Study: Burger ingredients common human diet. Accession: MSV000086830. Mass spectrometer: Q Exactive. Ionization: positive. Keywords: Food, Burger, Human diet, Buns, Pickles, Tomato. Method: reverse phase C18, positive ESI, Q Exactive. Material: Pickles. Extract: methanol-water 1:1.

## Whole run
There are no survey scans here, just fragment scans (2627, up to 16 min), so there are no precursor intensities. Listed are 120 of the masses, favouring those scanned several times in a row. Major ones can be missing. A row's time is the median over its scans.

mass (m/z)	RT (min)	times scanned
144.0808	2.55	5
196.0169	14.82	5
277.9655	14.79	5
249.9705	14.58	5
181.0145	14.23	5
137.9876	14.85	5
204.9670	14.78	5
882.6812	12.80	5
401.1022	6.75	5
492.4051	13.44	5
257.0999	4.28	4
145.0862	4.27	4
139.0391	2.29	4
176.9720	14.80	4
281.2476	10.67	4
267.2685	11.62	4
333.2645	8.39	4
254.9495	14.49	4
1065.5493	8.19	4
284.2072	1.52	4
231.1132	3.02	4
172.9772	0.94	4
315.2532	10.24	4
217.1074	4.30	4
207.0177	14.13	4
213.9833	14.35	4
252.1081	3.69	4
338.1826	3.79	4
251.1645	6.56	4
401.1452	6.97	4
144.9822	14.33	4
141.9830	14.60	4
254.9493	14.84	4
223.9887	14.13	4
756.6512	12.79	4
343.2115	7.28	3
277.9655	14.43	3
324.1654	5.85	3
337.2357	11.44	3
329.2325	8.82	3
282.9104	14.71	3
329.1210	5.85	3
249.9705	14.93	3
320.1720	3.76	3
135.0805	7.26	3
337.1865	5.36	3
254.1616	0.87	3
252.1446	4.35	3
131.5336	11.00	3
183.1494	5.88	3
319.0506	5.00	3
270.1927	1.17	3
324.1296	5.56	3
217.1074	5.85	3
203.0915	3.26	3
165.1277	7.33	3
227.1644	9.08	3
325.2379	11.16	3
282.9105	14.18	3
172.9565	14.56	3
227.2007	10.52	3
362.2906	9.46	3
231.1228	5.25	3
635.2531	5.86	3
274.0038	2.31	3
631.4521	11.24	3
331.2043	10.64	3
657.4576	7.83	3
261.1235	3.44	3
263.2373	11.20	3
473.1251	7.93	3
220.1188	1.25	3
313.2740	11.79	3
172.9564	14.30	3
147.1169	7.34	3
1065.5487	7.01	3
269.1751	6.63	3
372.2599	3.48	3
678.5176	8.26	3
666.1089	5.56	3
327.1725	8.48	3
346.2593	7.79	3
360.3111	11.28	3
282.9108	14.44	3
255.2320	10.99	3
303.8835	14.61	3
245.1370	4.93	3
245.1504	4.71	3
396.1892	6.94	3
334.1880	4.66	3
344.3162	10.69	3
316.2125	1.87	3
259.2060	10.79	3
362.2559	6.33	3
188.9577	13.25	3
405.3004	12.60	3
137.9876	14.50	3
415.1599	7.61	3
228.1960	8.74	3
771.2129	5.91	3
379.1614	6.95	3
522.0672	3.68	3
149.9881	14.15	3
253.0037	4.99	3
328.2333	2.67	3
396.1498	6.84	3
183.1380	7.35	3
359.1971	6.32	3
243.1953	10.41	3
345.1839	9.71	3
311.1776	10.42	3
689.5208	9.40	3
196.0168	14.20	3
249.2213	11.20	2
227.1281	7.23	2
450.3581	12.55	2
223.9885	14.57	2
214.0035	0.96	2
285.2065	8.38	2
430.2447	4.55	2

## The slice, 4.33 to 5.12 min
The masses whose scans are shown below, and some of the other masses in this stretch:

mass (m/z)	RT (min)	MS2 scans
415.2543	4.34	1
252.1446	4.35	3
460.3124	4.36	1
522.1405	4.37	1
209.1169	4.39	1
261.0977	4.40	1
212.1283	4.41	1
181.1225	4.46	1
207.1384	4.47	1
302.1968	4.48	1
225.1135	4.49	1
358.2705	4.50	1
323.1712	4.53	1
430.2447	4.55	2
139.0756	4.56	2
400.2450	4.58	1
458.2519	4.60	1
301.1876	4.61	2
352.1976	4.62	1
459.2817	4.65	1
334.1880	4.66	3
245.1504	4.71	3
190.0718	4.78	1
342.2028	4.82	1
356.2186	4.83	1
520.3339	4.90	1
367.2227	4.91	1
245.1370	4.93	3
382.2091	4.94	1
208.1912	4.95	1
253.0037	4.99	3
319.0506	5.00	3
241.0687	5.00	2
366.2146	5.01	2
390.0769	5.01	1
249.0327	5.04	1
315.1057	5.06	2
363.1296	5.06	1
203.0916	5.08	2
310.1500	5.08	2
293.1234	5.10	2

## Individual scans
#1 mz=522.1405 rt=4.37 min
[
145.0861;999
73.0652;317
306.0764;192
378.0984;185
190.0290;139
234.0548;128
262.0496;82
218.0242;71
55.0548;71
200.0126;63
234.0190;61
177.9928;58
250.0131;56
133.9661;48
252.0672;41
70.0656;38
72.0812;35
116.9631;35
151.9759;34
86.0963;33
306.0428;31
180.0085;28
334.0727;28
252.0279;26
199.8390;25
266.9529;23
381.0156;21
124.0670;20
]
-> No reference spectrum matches. No formula scored well. Low-mass fragments fit 145.0861 C7H13O3+, 73.0652 C4H9O+, 55.0548 C4H7+.

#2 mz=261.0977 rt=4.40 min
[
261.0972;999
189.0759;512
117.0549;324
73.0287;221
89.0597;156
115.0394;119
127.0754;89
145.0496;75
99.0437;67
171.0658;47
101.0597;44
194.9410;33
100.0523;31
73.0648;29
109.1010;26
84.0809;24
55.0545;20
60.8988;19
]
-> Likely formula C11H16O7 ([M+H]+, ion C11H17O7+). (p = 0.86).
Structure candidates for C11H16O7 [M+H]+, most likely first:
  CC1OC(=O)C(C)OC(=O)C(C)OC(=O)C(C)O1 (in silico): 0.19
  none of these: 0.81
Peaks:
  m/z 261.0972 C11H17O7+ (precursor)
  m/z 189.0759 C8H13O5+
  m/z 171.0658 C8H11O4+
  m/z 145.0496 C6H9O4+
  m/z 127.0754 C7H11O2+
  m/z 117.0549 C5H9O3+
  m/z 115.0394 C5H7O3+
  m/z 109.1010 C8H13+
  m/z 101.0597 C5H9O2+
  m/z 99.0437 C5H7O2+
  m/z 89.0597 C4H9O2+
  m/z 73.0648 C4H9O+
  m/z 73.0287 C3H5O2+

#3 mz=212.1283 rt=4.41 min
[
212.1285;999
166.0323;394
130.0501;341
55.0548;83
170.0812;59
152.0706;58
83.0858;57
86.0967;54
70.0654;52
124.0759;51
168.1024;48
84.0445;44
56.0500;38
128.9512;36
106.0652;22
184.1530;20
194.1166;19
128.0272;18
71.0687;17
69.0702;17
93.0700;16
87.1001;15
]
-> Ion formula C11H18NO3+; adduct and structure open. (p = 0.94).
Peaks:
  m/z 212.1285 C11H18NO3+ (precursor)
  m/z 170.0812 C8H12NO3+
  m/z 168.1024 C9H14NO2+
  m/z 152.0706 C8H10NO2+
  m/z 130.0501 C5H8NO3+
  m/z 124.0759 C7H10NO+
  m/z 106.0652 C7H8N+
  m/z 93.0700 C7H9+
  m/z 86.0967 C5H12N+
  m/z 84.0445 C4H6NO+
  m/z 83.0858 C6H11+
  m/z 70.0654 C4H8N+
  m/z 69.0702 C5H9+
  m/z 56.0500 C3H6N+
  m/z 55.0548 C4H7+

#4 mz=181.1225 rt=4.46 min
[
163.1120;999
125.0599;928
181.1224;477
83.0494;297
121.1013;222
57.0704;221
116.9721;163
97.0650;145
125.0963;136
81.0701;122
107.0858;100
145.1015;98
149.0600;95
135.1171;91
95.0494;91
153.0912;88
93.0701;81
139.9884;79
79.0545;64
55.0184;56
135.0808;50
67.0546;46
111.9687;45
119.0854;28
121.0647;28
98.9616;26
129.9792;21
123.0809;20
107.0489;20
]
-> Likely formula C11H16O2 ([M+H]+, ion C11H17O2+). (p = 0.93).
Structure candidates for C11H16O2 [M+H]+, most likely first:
  3-methyl-1-(7-oxabicyclo[2.2.1]heptan-2-yl)but-2-en-1-one, CC(C)=CC(=O)C1CC2CCC1O2: 0.10
  2,2-dimethyl-5,6,7,8-tetrahydro-3H-chromen-4-one, CC1(C)CC(=O)C2=C(CCCC2)O1: 0.06
  CC(C)=CC(=O)CC1CCCC1=O (in silico): 0.03
  none of these: 0.81
Peaks:
  m/z 181.1224 C11H17O2+ (precursor)
  m/z 163.1120 C11H15O+
  m/z 153.0912 C9H13O2+
  m/z 145.1015 C11H13+
  m/z 135.0808 C9H11O+
  m/z 125.0963 C8H13O+
  m/z 125.0599 C7H9O2+
  m/z 107.0858 C8H11+
  m/z 97.0650 C6H9O+
  m/z 95.0494 C6H7O+
  m/z 93.0701 C7H9+
  m/z 83.0494 C5H7O+
  m/z 81.0701 C6H9+
  m/z 79.0545 C6H7+
  m/z 67.0546 C5H7+
  m/z 57.0704 C4H9+
  m/z 55.0184 C3H3O+

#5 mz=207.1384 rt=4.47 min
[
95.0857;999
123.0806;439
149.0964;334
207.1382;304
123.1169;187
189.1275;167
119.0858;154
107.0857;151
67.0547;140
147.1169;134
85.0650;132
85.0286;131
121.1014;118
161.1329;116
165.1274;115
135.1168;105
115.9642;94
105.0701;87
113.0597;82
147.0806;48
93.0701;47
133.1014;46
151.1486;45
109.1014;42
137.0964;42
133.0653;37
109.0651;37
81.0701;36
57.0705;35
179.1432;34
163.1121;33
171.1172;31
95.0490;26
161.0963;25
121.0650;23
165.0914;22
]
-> Ion formula C13H19O2+; adduct and structure open. (p = 1.00).
Peaks:
  m/z 207.1382 C13H19O2+ (precursor)
  m/z 189.1275 C13H17O+
  m/z 165.1274 C11H17O+
  m/z 161.1329 C12H17+
  m/z 151.1486 C11H19+
  m/z 149.0964 C10H13O+
  m/z 147.1169 C11H15+
  m/z 147.0806 C10H11O+
  m/z 137.0964 C9H13O+
  m/z 123.1169 C9H15+
  m/z 123.0806 C8H11O+
  m/z 119.0858 C9H11+
  m/z 113.0597 C6H9O2+
  m/z 109.1014 C8H13+
  m/z 107.0857 C8H11+
  m/z 105.0701 C8H9+
  m/z 95.0857 C7H11+
  m/z 93.0701 C7H9+
  m/z 85.0650 C5H9O+
  m/z 85.0286 C4H5O2+
  m/z 67.0547 C5H7+

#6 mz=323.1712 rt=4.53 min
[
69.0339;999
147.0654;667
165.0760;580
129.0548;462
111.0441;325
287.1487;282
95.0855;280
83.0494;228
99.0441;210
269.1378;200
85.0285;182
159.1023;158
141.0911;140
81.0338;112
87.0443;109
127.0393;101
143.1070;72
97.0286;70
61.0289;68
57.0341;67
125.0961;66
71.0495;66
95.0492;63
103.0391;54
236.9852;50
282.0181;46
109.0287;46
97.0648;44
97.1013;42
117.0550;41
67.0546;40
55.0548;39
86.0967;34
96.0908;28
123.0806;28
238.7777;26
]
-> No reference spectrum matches. Tentative formulas, best first: C14H27O8+, score 0.59. The first would be C14H26O8 as [M+H]+. Under C14H27O8+: fragments: 287.1487 C14H23O6+, 269.1378 C14H21O5+, 165.0760 C6H13O5+, 159.1023 C8H15O3+, 147.0654 C6H11O4+, 143.1070 C8H15O2+, 141.0911 C8H13O2+, 129.0548 C6H9O3+, 127.0393 C6H7O3+, 125.0961 C8H13O+, 117.0550 C5H9O3+, 111.0441 C6H7O2+, 109.0287 C6H5O2+, 103.0391 C4H7O3+, 99.0441 C5H7O2+, 97.1013 C7H13+, 97.0648 C6H9O+, 97.0286 C5H5O2+, 95.0855 C7H11+, 95.0492 C6H7O+, 87.0443 C4H7O2+, 85.0285 C4H5O2+, 83.0494 C5H7O+, 81.0338 C5H5O+, 71.0495 C4H7O+, 69.0339 C4H5O+, 67.0546 C5H7+, 61.0289 C2H5O2+, 57.0341 C3H5O+.

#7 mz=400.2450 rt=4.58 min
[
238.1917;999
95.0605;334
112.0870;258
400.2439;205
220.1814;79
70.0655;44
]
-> Likely formula C19H33N3O6 ([M+H]+, ion C19H34N3O6+). (p = 0.93).
Structure candidates for C19H33N3O6 [M+H]+, most likely first:
  CCCCCCCC(=O)NCCc1cncn1C1OC(CO)C(O)C(O)C1O (in silico): 0.18
  none of these: 0.82
Peaks:
  m/z 400.2439 C19H34N3O6+ (precursor)
  m/z 238.1917 C13H24N3O+
  m/z 220.1814 C13H22N3+
  m/z 112.0870 C5H10N3+
  m/z 95.0605 C5H7N2+
  m/z 70.0655 C4H8N+

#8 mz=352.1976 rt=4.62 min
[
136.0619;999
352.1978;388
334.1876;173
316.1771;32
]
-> Likely formula C16H25N5O4 ([M+H]+, ion C16H26N5O4+). (p = 0.80).
Peaks:
  m/z 352.1978 C16H26N5O4+ (precursor)
  m/z 334.1876 C16H24N5O3+
  m/z 136.0619 C5H6N5+

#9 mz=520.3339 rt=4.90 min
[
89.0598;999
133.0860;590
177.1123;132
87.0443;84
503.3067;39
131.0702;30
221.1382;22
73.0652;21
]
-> undecaethylene glycol, C22H46O12, [M+NH4]+, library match (level 2). SMILES C(COCCOCCOCCOCCO)OCCOCCOCCOCCOCCOCCO.
Peaks:
  m/z 503.3067 C22H47O12+
  m/z 221.1382 C10H21O5+ (piece *CCOCCOCCOCCOCCO)
  m/z 177.1123 C8H17O4+ (piece *CCOCCOCCOCCO)
  m/z 131.0702 C6H11O3+
  m/z 89.0598 C4H9O2+ (piece *CCOCCO)
  m/z 87.0443 C4H7O2+
  m/z 73.0652 C4H9O+

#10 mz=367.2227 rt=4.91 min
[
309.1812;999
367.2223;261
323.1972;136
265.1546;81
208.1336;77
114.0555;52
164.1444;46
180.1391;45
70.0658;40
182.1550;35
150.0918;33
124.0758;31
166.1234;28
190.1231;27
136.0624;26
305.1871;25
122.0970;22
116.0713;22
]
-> Ion formula probably C19H31N2O5+. (p = 0.76).
Peaks:
  m/z 367.2223 C19H31N2O5+ (precursor)
  m/z 323.1972 C17H27N2O4+
  m/z 309.1812 C16H25N2O4+
  m/z 265.1546 C14H21N2O3+
  m/z 208.1336 C12H18NO2+
  m/z 180.1391 C11H18NO+
  m/z 164.1444 C11H18N+
  m/z 114.0555 C5H8NO2+

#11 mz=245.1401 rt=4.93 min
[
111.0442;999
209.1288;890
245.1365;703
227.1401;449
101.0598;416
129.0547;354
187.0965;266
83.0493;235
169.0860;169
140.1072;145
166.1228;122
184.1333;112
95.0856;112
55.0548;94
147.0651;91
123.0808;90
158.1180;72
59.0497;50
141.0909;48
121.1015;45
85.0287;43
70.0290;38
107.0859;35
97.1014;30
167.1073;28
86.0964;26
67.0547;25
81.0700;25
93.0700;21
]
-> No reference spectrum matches. No formula scored well. Low-mass fragments fit 166.1228 C10H16NO+, 140.1072 C8H14NO+, 129.0547 C6H9O3+, 123.0808 C8H11O+, 111.0442 C6H7O2+, 101.0598 C5H9O2+, 95.0856 C7H11+, 83.0493 C5H7O+, 59.0497 C3H7O+, 55.0548 C4H7+.

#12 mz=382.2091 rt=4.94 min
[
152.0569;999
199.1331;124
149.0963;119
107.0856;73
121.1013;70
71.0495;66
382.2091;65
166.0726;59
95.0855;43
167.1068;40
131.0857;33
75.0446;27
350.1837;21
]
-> Ion formula probably C17H28N5O5+. Another ion of the same compound would help confirm this. (p = 0.74).
Peaks:
  m/z 382.2091 C17H28N5O5+ (precursor)
  m/z 199.1331 C11H19O3+
  m/z 166.0726 C6H8N5O+
  m/z 152.0569 C5H6N5O+
  m/z 149.0963 C10H13O+
  m/z 107.0856 C8H11+
  m/z 95.0855 C7H11+
  m/z 71.0495 C4H7O+

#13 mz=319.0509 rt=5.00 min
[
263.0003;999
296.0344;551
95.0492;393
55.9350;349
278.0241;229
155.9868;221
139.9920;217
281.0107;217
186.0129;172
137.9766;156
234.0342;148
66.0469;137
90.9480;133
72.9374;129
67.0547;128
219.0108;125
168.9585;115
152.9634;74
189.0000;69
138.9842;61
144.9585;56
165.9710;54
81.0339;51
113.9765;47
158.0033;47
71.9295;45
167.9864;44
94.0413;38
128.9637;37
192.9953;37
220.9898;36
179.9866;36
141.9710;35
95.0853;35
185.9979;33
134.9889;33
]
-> Reads as iron adduct ion (FeC14H17NO4+). (p = 0.77)

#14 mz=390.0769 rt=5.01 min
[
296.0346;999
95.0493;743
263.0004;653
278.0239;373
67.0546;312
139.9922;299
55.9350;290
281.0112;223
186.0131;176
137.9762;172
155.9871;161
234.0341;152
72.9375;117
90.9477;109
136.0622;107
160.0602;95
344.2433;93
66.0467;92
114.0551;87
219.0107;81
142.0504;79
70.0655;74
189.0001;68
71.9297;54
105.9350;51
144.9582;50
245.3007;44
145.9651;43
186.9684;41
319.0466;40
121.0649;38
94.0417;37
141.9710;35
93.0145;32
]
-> Reads as iron adduct ion (FeC18H22O6+). (p = 0.63)

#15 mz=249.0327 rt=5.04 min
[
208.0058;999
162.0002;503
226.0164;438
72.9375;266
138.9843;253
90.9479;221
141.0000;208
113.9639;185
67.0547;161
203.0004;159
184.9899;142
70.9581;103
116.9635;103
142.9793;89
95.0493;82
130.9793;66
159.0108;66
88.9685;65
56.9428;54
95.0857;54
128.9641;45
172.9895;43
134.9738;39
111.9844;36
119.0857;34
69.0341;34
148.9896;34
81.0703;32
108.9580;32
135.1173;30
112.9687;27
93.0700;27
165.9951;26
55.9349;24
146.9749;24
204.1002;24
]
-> Reads as iron adduct ion (FeC10H13N2O2+). (p = 0.83)

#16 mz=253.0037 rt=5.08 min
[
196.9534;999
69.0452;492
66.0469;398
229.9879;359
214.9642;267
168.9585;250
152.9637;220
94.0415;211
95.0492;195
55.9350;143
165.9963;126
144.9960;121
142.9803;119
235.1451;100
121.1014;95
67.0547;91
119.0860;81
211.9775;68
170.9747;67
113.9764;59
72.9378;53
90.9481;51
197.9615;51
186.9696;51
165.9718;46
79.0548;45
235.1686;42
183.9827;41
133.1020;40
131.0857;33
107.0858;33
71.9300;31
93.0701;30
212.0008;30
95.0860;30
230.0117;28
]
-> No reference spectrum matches. No formula scored well. Low-mass fragments fit 67.0547 C5H7+.

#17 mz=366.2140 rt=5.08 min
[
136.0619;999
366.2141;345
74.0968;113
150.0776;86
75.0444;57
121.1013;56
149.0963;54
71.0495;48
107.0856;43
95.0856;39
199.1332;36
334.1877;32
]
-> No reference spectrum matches. Tentative formulas, best first: C17H28N5O4+, score 0.72. The first would be C17H27N5O4 as [M+H]+. Under C17H28N5O4+: assigned product ions: 150.0776 C6H8N5+, 149.0963 C10H13O+, 136.0619 C5H6N5+, 107.0856 C8H11+, 75.0444 C3H7O2+, 74.0968 C4H12N+, 71.0495 C4H7O+.

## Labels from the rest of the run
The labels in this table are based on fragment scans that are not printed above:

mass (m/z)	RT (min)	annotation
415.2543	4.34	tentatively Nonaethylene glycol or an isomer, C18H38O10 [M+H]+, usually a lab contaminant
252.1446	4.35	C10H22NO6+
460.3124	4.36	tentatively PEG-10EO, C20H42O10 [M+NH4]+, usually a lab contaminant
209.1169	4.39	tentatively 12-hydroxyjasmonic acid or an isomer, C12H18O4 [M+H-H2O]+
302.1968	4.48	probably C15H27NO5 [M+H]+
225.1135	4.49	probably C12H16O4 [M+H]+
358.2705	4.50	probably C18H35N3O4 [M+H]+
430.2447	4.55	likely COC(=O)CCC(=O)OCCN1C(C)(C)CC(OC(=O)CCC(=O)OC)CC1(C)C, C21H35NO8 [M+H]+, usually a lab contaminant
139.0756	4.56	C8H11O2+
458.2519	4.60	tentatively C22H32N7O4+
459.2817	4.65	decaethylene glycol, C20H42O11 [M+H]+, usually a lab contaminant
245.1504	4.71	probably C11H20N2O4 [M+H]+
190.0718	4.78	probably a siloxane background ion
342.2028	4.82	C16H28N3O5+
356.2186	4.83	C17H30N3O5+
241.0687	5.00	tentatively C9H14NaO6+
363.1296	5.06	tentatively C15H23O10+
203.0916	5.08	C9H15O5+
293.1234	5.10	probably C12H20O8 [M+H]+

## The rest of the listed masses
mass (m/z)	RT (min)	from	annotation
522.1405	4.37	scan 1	unlabelled
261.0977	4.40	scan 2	probably C11H16O7 [M+H]+
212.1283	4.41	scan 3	C11H18NO3+
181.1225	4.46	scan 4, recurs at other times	probably C11H16O2 [M+H]+ (perhaps background, or a peak's tail)
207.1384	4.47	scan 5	C13H19O2+
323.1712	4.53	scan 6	unlabelled
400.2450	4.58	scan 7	probably C19H33N3O6 [M+H]+
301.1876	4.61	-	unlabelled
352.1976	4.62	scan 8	probably C16H25N5O4 [M+H]+
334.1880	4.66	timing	probably [M+H-H2O]+ of the molecule that gives 352.1976 (C16H25N5O4)
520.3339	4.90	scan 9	putatively undecaethylene glycol, C22H46O12 [M+NH4]+, usually a lab contaminant
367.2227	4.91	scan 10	tentatively C19H31N2O5+
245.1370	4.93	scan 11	unlabelled
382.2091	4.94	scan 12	tentatively C17H28N5O5+
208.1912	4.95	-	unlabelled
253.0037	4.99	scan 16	unlabelled
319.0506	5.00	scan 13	probably an iron adduct ion
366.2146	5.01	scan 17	unlabelled
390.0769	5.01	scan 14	probably an iron adduct ion
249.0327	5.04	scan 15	probably an iron adduct ion
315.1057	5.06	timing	probably [M+Na]+ of the molecule that gives 293.1234 (C12H20O8)
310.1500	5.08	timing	probably [M+NH4]+ of the molecule that gives 293.1234 (C12H20O8)

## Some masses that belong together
- At 4.62 min, 2 masses probably come from one molecule, C16H25N5O4: 352.1976 [M+H]+ and 334.1880 [M+H-H2O]+.
- At 5.10 min, 3 masses probably come from one molecule, C12H20O8: 293.1234 [M+H]+, 315.1057 [M+Na]+ and 310.1500 [M+NH4]+.